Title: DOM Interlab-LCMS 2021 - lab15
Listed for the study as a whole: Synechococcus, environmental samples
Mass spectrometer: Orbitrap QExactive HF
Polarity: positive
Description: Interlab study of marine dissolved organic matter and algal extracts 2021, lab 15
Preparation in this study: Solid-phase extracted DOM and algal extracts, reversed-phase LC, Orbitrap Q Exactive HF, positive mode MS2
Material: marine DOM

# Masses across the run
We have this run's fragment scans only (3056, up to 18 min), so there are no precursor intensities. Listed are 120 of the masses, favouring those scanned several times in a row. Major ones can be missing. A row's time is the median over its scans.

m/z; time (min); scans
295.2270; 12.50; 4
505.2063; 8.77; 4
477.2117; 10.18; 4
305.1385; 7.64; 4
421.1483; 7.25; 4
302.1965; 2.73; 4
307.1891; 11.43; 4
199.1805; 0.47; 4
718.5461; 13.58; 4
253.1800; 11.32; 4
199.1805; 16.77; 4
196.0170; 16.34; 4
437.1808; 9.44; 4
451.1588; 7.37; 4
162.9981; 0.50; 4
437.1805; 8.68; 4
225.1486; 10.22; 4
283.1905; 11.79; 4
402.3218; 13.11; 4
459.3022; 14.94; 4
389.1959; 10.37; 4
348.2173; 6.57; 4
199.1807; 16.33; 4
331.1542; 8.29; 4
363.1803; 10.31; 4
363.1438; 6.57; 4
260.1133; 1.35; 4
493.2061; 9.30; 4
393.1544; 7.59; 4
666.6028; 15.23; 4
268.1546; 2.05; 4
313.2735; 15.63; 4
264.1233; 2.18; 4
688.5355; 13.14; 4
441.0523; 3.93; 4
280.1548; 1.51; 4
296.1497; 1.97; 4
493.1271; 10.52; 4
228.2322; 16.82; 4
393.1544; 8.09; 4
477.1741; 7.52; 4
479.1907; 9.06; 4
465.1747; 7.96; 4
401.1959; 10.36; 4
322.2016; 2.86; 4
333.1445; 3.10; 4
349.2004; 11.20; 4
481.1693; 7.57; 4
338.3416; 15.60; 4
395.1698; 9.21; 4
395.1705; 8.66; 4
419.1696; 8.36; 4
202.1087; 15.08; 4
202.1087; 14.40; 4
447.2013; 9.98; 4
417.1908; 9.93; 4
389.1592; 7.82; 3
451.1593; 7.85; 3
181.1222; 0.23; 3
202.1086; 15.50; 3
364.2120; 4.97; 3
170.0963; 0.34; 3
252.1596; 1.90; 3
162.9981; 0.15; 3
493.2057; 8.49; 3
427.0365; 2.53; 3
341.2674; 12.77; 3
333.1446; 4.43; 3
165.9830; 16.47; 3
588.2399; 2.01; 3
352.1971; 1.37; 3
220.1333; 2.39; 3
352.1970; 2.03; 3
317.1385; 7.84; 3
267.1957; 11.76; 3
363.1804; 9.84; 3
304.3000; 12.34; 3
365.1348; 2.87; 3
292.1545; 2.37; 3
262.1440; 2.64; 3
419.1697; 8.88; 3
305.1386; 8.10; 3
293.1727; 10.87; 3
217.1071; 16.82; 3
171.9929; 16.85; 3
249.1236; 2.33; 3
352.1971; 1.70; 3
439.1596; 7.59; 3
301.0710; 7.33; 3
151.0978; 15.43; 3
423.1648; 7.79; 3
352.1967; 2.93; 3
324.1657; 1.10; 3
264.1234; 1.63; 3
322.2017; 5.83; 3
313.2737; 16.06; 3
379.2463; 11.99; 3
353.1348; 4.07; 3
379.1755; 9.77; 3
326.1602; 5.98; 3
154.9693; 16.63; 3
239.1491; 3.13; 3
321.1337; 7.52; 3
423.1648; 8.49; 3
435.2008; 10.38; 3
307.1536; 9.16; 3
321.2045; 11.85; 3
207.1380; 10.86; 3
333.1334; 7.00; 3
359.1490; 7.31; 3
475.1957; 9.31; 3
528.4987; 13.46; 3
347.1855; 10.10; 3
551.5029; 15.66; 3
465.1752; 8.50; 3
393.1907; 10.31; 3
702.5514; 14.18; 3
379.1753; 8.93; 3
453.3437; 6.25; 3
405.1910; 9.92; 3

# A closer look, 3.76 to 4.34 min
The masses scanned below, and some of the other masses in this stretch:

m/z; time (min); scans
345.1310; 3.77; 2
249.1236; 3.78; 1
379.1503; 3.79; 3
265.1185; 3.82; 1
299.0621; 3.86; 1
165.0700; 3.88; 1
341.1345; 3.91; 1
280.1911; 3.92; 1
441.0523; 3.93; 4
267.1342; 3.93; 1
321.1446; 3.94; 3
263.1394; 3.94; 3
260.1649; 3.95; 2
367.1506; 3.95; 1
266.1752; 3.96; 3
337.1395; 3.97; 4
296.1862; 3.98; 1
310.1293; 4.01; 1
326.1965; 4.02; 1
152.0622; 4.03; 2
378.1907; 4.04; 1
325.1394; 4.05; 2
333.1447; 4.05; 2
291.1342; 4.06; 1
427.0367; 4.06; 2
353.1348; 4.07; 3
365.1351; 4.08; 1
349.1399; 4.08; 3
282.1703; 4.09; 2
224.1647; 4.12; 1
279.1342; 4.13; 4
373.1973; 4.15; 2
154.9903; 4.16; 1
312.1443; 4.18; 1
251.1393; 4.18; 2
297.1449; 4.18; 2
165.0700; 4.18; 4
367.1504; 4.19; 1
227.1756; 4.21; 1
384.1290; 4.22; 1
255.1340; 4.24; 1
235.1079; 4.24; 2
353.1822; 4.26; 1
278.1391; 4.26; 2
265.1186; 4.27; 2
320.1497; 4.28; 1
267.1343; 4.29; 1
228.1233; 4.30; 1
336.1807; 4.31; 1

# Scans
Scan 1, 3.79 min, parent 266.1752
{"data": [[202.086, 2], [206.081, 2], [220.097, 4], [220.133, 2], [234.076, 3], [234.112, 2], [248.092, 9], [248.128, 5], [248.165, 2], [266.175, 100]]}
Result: Tentative composition C15H24NO3+.

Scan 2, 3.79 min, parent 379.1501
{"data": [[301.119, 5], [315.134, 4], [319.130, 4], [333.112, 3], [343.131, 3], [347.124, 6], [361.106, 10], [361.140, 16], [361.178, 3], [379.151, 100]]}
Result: Tentative composition C18H23N2O7+. A better scan would help confirm this.
Peak assignments: 301.119: C16H17N2O4+ (C2H6O3 lost); 319.130: C16H19N2O5+ (C2H4O2 lost); 343.131: C18H19N2O5+ (2 H2O lost); 347.124: C17H19N2O6+ (CH4O lost); 361.140: C18H21N2O6+ (H2O lost); 379.151: C18H23N2O7+ (precursor)

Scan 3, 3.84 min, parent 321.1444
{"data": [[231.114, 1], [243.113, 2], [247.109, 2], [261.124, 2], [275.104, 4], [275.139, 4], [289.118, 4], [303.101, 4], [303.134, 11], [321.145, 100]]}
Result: The ion is C16H21N2O5+.
Peak assignments: 231.114: C13H15N2O2+ (C3H6O3 lost); 243.113: C14H15N2O2+ (C2H6O3 lost); 247.109: C13H15N2O3+ (C3H6O2 lost); 261.124: C14H17N2O3+ (C2H4O2 lost); 275.104: C14H15N2O4+ (C2H6O lost); 275.139: C15H19N2O3+ (CH2O2 lost); 303.134: C16H19N2O4+ (H2O lost); 321.145: C16H21N2O5+ (precursor)

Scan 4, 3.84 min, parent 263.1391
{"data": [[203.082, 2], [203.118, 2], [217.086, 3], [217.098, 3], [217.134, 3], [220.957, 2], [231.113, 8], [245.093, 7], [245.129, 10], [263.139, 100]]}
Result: Ion C14H19N2O3+, likely [M+H]+ of C14H18N2O3; structure open.
Peak assignments: 203.082: C11H11N2O2+ (C3H8O lost); 203.118: C12H15N2O+ (C2H4O2 lost); 217.086: C13H13O3+ (CH6N2 lost); 217.098: C12H13N2O2+ (C2H6O lost); 217.134: C13H17N2O+ (CH2O2 lost); 231.113: C13H15N2O2+ (CH4O lost); 245.129: C14H17N2O2+ (H2O lost); 263.139: C14H19N2O3+ (precursor)

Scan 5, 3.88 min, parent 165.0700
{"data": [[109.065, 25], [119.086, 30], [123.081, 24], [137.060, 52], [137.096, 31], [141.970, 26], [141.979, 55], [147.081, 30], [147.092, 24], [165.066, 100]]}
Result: Not annotated.

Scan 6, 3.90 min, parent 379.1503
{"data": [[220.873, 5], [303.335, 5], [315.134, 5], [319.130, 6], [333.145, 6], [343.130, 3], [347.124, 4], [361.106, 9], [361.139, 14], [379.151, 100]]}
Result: Tentative composition C18H23N2O7+.
Peak assignments: 315.134: C17H19N2O4+ (CH2O2 + H2O lost); 319.130: C16H19N2O5+ (C2H4O2 lost); 333.145: C17H21N2O5+ (CH2O2 lost); 343.130: C18H19N2O5+ (2 H2O lost); 347.124: C17H19N2O6+ (CH4O lost); 361.139: C18H21N2O6+ (H2O lost); 379.151: C18H23N2O7+ (precursor)

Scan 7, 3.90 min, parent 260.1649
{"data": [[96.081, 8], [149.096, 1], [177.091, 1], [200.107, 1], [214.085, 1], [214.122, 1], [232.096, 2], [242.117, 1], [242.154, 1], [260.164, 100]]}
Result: Formula candidates: C16H22NO2+, score 0.76. If right, neutral C16H21NO2, [M+H]+. Assuming C16H22NO2+: assigned ions: 177.091 C11H13O2+, 149.096 C10H13O+, 96.081 C6H10N+.

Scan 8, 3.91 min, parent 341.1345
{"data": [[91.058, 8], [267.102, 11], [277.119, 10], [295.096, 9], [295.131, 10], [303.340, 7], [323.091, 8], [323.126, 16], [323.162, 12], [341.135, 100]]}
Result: Tentative composition C15H21N2O7+.

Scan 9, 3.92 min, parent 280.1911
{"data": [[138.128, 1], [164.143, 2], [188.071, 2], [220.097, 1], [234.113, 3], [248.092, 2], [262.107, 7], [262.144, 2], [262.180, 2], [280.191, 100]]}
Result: Tentative composition C16H26NO3+. The call may need more than this one scan.

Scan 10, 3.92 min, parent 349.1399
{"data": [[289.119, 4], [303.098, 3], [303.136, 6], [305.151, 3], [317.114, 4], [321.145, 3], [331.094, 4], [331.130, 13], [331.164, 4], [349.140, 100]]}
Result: Tentative composition C17H21N2O6+. A better scan would help confirm this.
Peak assignments: 289.119: C15H17N2O4+ (C2H4O2 lost); 303.098: C15H15N2O5+ (C2H6O lost); 303.136: C16H19N2O4+ (CH2O2 lost); 305.151: C16H21N2O4+ (CO2 lost); 317.114: C16H17N2O5+ (CH4O lost); 321.145: C16H21N2O5+ (CO lost); 331.130: C17H19N2O5+ (H2O lost); 349.140: C17H21N2O6+ (precursor)

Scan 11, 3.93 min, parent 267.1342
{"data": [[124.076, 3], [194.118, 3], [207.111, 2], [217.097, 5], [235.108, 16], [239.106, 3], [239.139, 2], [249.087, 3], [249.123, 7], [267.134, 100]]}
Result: The ion is C13H19N2O4+.
Peak assignments: 124.076: C7H10NO+; 194.118: C11H16NO2+ (C2H3NO2 lost); 217.097: C12H13N2O2+; 235.108: C12H15N2O3+ (CH4O lost); 239.139: C12H19N2O3+ (CO lost); 267.134: C13H19N2O4+ (precursor)

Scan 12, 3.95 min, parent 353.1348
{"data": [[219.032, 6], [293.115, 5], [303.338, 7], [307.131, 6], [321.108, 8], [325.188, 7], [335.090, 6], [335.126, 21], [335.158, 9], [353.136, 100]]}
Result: Tentative composition C16H21N2O7+. A better scan would help confirm this.
Peak assignments: 293.115: C14H17N2O5+ (C2H4O2 lost); 307.131: C15H19N2O5+ (CH2O2 lost); 321.108: C15H17N2O6+ (CH4O lost); 335.126: C16H19N2O6+ (H2O lost); 353.136: C16H21N2O7+ (precursor)

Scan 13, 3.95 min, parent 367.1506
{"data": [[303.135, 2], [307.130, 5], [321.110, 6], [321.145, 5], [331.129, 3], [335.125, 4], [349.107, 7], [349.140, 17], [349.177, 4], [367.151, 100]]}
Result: Tentative composition C17H23N2O7+. A better scan would help confirm this.
Peak assignments: 303.135: C16H19N2O4+ (CH2O2 + H2O lost); 307.130: C15H19N2O5+ (C2H4O2 lost); 321.110: C15H17N2O6+ (C2H6O lost); 321.145: C16H21N2O5+ (CH2O2 lost); 331.129: C17H19N2O5+ (2 H2O lost); 335.125: C16H19N2O6+ (CH4O lost); 349.140: C17H21N2O6+ (H2O lost); 367.151: C17H23N2O7+ (precursor)

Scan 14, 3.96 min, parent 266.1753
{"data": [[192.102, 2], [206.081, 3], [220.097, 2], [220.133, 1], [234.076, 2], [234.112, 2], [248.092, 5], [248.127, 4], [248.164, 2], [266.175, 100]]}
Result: Tentative composition C15H24NO3+. Another ion of the same compound would help confirm this.

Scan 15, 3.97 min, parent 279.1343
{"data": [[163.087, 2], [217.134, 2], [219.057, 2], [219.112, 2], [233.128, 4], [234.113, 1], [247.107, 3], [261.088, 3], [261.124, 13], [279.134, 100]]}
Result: Tentative composition C14H19N2O4+.
Peak assignments: 163.087: C9H11N2O+; 217.134: C13H17N2O+ (CH2O3 lost); 234.113: C13H16NO3+ (CH3NO lost); 261.124: C14H17N2O3+ (H2O lost); 279.134: C14H19N2O4+ (precursor)

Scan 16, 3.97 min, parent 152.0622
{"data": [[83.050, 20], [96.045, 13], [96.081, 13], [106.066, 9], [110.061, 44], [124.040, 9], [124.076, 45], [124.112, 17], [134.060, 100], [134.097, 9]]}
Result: No annotation.

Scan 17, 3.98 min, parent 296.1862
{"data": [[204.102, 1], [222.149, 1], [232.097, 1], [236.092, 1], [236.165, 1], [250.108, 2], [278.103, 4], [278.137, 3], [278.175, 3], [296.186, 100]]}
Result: Tentative composition C16H26NO4+. A better scan would help confirm this.

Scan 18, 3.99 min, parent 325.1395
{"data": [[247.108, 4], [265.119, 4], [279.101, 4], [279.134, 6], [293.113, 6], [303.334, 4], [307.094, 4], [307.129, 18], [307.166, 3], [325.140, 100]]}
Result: Ion C15H21N2O6+, likely [M+H]+ of C15H20N2O6; structure open.
Peak assignments: 247.108: C13H15N2O3+ (C2H6O3 lost); 265.119: C13H17N2O4+ (C2H4O2 lost); 279.134: C14H19N2O4+ (CH2O2 lost); 293.113: C14H17N2O5+ (CH4O lost); 307.129: C15H19N2O5+ (H2O lost); 325.140: C15H21N2O6+ (precursor)

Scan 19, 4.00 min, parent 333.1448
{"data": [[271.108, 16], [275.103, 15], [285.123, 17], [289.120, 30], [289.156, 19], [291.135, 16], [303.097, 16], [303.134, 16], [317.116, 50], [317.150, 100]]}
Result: The ion is C17H21N2O5+. A better scan would help confirm this.

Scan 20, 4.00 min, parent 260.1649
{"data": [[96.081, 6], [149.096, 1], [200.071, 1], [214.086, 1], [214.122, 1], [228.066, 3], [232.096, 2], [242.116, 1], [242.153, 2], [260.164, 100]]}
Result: Tentative composition C16H22NO2+.

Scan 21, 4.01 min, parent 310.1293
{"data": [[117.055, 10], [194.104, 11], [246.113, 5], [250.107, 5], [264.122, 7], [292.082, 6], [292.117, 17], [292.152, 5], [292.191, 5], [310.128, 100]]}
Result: Ion C15H20NO6+, likely [M+H]+ of C15H19NO6; structure open.
Peak assignments: 117.055: C5H9O3+; 194.104: C7H16NO5+; 246.113: C14H16NO3+ (CH2O2 + H2O lost); 250.107: C13H16NO4+ (C2H4O2 lost); 310.128: C15H20NO6+ (precursor)

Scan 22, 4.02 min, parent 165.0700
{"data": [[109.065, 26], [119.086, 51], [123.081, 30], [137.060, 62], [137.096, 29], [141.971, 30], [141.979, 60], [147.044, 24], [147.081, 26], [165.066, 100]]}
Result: Not annotated.

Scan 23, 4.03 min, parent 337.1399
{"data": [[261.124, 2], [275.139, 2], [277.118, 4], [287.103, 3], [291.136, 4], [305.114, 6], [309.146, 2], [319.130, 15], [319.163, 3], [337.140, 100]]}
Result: Tentative composition C16H21N2O6+.
Peak assignments: 261.124: C14H17N2O3+ (C2H4O3 lost); 275.139: C15H19N2O3+ (CH2O3 lost); 287.103: C15H15N2O4+; 291.136: C15H19N2O4+ (CH2O2 lost); 305.114: C15H17N2O5+ (CH4O lost); 309.146: C15H21N2O5+ (CO lost); 319.130: C16H19N2O5+ (H2O lost); 337.140: C16H21N2O6+ (precursor)

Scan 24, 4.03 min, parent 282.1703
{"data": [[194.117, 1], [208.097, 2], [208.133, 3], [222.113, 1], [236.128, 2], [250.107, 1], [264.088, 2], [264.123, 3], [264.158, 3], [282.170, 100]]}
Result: Ion C15H24NO4+, likely [M+H]+ of C15H23NO4; structure open.

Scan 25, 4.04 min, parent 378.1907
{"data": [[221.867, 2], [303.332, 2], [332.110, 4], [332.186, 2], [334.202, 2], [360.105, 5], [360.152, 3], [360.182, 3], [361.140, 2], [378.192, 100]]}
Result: Tentative composition C20H28NO6+.
Peak assignments: 332.186: C19H26NO4+ (CH2O2 lost); 334.202: C19H28NO4+ (CO2 lost); 360.182: C20H26NO5+ (H2O lost); 378.192: C20H28NO6+ (precursor)

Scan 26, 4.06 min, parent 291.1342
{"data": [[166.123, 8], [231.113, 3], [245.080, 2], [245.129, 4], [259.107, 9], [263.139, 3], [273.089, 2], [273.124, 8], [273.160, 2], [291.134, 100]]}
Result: The ion is C15H19N2O4+.
Peak assignments: 166.123: C10H16NO+; 231.113: C13H15N2O2+ (C2H4O2 lost); 245.129: C14H17N2O2+ (CH2O2 lost); 263.139: C14H19N2O3+ (CO lost); 273.124: C15H17N2O3+ (H2O lost); 291.134: C15H19N2O4+ (precursor)

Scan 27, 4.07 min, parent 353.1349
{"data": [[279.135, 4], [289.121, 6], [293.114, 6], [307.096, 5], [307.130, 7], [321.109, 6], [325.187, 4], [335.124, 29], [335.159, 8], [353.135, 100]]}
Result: Tentative composition C16H21N2O7+. A better scan would help confirm this.
Peak assignments: 279.135: C14H19N2O4+ (C2H2O3 lost); 293.114: C14H17N2O5+ (C2H4O2 lost); 307.130: C15H19N2O5+ (CH2O2 lost); 321.109: C15H17N2O6+ (CH4O lost); 335.124: C16H19N2O6+ (H2O lost); 353.135: C16H21N2O7+ (precursor)

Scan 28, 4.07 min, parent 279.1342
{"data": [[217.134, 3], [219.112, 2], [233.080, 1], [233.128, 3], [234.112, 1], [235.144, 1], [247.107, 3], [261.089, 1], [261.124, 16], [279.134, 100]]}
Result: Tentative composition C14H19N2O4+.
Peak assignments: 217.134: C13H17N2O+ (CH2O3 lost); 233.128: C13H17N2O2+ (CH2O2 lost); 261.124: C14H17N2O3+ (H2O lost); 279.134: C14H19N2O4+ (precursor)

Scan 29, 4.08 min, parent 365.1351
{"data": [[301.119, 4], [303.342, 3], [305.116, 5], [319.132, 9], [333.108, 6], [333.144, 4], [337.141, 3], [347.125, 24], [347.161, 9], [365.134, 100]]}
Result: Mass differences fit H2O to 347.125, CO to 337.141, CH2O2 + H2O to 301.119.

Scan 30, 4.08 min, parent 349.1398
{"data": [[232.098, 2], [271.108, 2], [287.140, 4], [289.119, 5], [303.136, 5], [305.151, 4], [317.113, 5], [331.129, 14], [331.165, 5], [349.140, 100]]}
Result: The ion is C17H21N2O6+.
Peak assignments: 232.098: C13H14NO3+; 271.108: C15H15N2O3+ (C2H6O3 lost); 287.140: C16H19N2O3+ (CH2O3 lost); 289.119: C15H17N2O4+ (C2H4O2 lost); 305.151: C16H21N2O4+ (CO2 lost); 331.129: C17H19N2O5+ (H2O lost); 349.140: C17H21N2O6+ (precursor)

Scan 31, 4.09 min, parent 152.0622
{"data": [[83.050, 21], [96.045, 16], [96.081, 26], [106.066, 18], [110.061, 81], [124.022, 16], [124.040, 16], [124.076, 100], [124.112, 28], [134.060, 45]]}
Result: Not annotated.

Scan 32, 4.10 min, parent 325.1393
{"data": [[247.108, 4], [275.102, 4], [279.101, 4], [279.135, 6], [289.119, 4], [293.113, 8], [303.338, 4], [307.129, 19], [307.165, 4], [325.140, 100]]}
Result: Ion C15H21N2O6+, likely [M+H]+ of C15H20N2O6; structure open.
Peak assignments: 247.108: C13H15N2O3+ (C2H6O3 lost); 279.135: C14H19N2O4+ (CH2O2 lost); 289.119: C15H17N2O4+ (2 H2O lost); 293.113: C14H17N2O5+ (CH4O lost); 307.129: C15H19N2O5+ (H2O lost); 325.140: C15H21N2O6+ (precursor)

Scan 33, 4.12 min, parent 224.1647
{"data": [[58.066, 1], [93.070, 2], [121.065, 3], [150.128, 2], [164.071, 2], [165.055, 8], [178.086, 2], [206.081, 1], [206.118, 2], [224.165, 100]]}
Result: Tentative composition C13H22NO2+. The call may need more than this one scan.

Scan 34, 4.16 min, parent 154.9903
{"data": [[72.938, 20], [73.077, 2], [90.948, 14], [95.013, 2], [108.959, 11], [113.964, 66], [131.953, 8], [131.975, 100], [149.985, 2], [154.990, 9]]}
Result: Reads as inorganic or metal-containing ion.

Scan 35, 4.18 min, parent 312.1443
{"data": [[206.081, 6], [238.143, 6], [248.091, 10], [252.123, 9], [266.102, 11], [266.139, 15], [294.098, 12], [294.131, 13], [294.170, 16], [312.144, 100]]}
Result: Tentative composition C15H22NO6+. The call may need more than this one scan.

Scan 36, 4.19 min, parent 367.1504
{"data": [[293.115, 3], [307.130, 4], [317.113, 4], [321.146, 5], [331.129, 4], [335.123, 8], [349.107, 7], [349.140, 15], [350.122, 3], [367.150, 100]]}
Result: Tentative composition C17H23N2O7+. A better scan would help confirm this.
Peak assignments: 293.115: C14H17N2O5+ (C3H6O2 lost); 307.130: C15H19N2O5+ (C2H4O2 lost); 317.113: C16H17N2O5+; 321.146: C16H21N2O5+ (CH2O2 lost); 331.129: C17H19N2O5+ (2 H2O lost); 349.140: C17H21N2O6+ (H2O lost); 367.150: C17H23N2O7+ (precursor)

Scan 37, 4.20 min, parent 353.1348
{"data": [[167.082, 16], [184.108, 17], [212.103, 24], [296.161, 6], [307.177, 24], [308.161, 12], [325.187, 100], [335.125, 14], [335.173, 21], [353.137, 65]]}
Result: Tentative composition C16H21N2O7+. A better scan would help confirm this.

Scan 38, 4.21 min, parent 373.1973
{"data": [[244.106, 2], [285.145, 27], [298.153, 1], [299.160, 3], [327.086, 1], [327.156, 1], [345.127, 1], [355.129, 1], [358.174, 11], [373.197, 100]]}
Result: Ion C17H29N2O7+, likely [M+H]+ of C17H28N2O7; structure open. Class: Carboxylic acids and derivatives.
Peak assignments: 285.145: C13H21N2O5+ (C4H8O2 lost); 299.160: C14H23N2O5+ (C3H6O2 lost); 358.174: C16H26N2O7+•; 373.197: C17H29N2O7+ (precursor)

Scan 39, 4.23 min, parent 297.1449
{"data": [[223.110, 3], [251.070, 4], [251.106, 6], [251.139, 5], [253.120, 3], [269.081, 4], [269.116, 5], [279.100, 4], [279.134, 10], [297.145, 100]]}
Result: Tentative composition C14H21N2O5+. A better scan would help confirm this.

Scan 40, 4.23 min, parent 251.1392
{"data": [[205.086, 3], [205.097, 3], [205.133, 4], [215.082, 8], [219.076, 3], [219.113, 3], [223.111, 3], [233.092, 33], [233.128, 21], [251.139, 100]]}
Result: Ion C13H19N2O3+, likely [M+H]+ of C13H18N2O3; structure open.

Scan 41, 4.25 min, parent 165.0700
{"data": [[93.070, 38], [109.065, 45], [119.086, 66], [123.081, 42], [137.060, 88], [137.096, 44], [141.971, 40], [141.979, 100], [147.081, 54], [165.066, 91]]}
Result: Unknown.

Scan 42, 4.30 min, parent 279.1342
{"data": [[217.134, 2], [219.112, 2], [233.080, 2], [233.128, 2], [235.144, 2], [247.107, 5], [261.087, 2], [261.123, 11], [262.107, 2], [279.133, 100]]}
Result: Mass differences fit NH3 to 262.107, CH2O2 to 233.128.

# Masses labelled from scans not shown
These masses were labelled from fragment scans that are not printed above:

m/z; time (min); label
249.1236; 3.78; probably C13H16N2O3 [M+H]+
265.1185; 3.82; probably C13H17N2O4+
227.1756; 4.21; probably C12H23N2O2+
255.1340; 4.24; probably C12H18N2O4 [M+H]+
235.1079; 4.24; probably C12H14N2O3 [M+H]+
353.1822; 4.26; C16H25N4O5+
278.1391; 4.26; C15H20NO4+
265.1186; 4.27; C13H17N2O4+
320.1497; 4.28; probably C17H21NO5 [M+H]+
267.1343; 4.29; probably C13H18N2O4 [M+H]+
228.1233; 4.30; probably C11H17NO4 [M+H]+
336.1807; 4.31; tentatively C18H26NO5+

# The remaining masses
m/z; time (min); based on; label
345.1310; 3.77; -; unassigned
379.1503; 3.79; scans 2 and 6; tentatively C18H23N2O7+
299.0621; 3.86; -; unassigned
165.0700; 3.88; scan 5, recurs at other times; unassigned (perhaps background, or a peak's tail)
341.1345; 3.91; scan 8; tentatively C15H21N2O7+
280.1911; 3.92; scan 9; tentatively C16H26NO3+
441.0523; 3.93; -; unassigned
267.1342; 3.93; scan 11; C13H19N2O4+
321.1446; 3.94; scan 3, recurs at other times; C16H21N2O5+ (perhaps background, or a peak's tail)
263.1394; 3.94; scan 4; probably C14H18N2O3 [M+H]+
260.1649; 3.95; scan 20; tentatively C16H22NO2+
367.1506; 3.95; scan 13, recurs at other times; tentatively C17H23N2O7+ (perhaps background, or a peak's tail)
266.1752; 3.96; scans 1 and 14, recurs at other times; tentatively C15H24NO3+ (perhaps background, or a peak's tail)
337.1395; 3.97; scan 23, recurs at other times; tentatively C16H21N2O6+ (perhaps background, or a peak's tail)
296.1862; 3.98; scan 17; tentatively C16H26NO4+
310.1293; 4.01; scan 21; probably C15H19NO6 [M+H]+
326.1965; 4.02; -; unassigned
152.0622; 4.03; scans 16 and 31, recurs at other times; unassigned (perhaps background, or a peak's tail)
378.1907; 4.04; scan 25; tentatively C20H28NO6+
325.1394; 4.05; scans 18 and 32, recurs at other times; probably C15H20N2O6 [M+H]+ (perhaps background, or a peak's tail)
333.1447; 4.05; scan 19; probably C17H21N2O5+
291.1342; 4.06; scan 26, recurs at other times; C15H19N2O4+ (perhaps background, or a peak's tail)
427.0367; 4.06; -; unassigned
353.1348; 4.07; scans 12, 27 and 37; tentatively C16H21N2O7+
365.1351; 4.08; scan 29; unassigned
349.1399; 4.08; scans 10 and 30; tentatively C17H21N2O6+
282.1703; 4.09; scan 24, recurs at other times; probably C15H23NO4 [M+H]+ (perhaps background, or a peak's tail)
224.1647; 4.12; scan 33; tentatively C13H22NO2+
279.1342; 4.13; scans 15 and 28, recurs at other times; tentatively C14H19N2O4+ (perhaps background, or a peak's tail)
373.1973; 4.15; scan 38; probably C17H28N2O7 [M+H]+
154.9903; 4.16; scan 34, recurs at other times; probably an inorganic or metal-containing ion (perhaps background, or a peak's tail)
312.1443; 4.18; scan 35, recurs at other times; tentatively C15H22NO6+ (perhaps background, or a peak's tail)
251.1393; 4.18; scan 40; probably C13H18N2O3 [M+H]+
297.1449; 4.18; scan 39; tentatively C14H21N2O5+
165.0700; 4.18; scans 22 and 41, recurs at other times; unassigned (perhaps background, or a peak's tail)
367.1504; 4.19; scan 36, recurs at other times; tentatively C17H23N2O7+ (perhaps background, or a peak's tail)
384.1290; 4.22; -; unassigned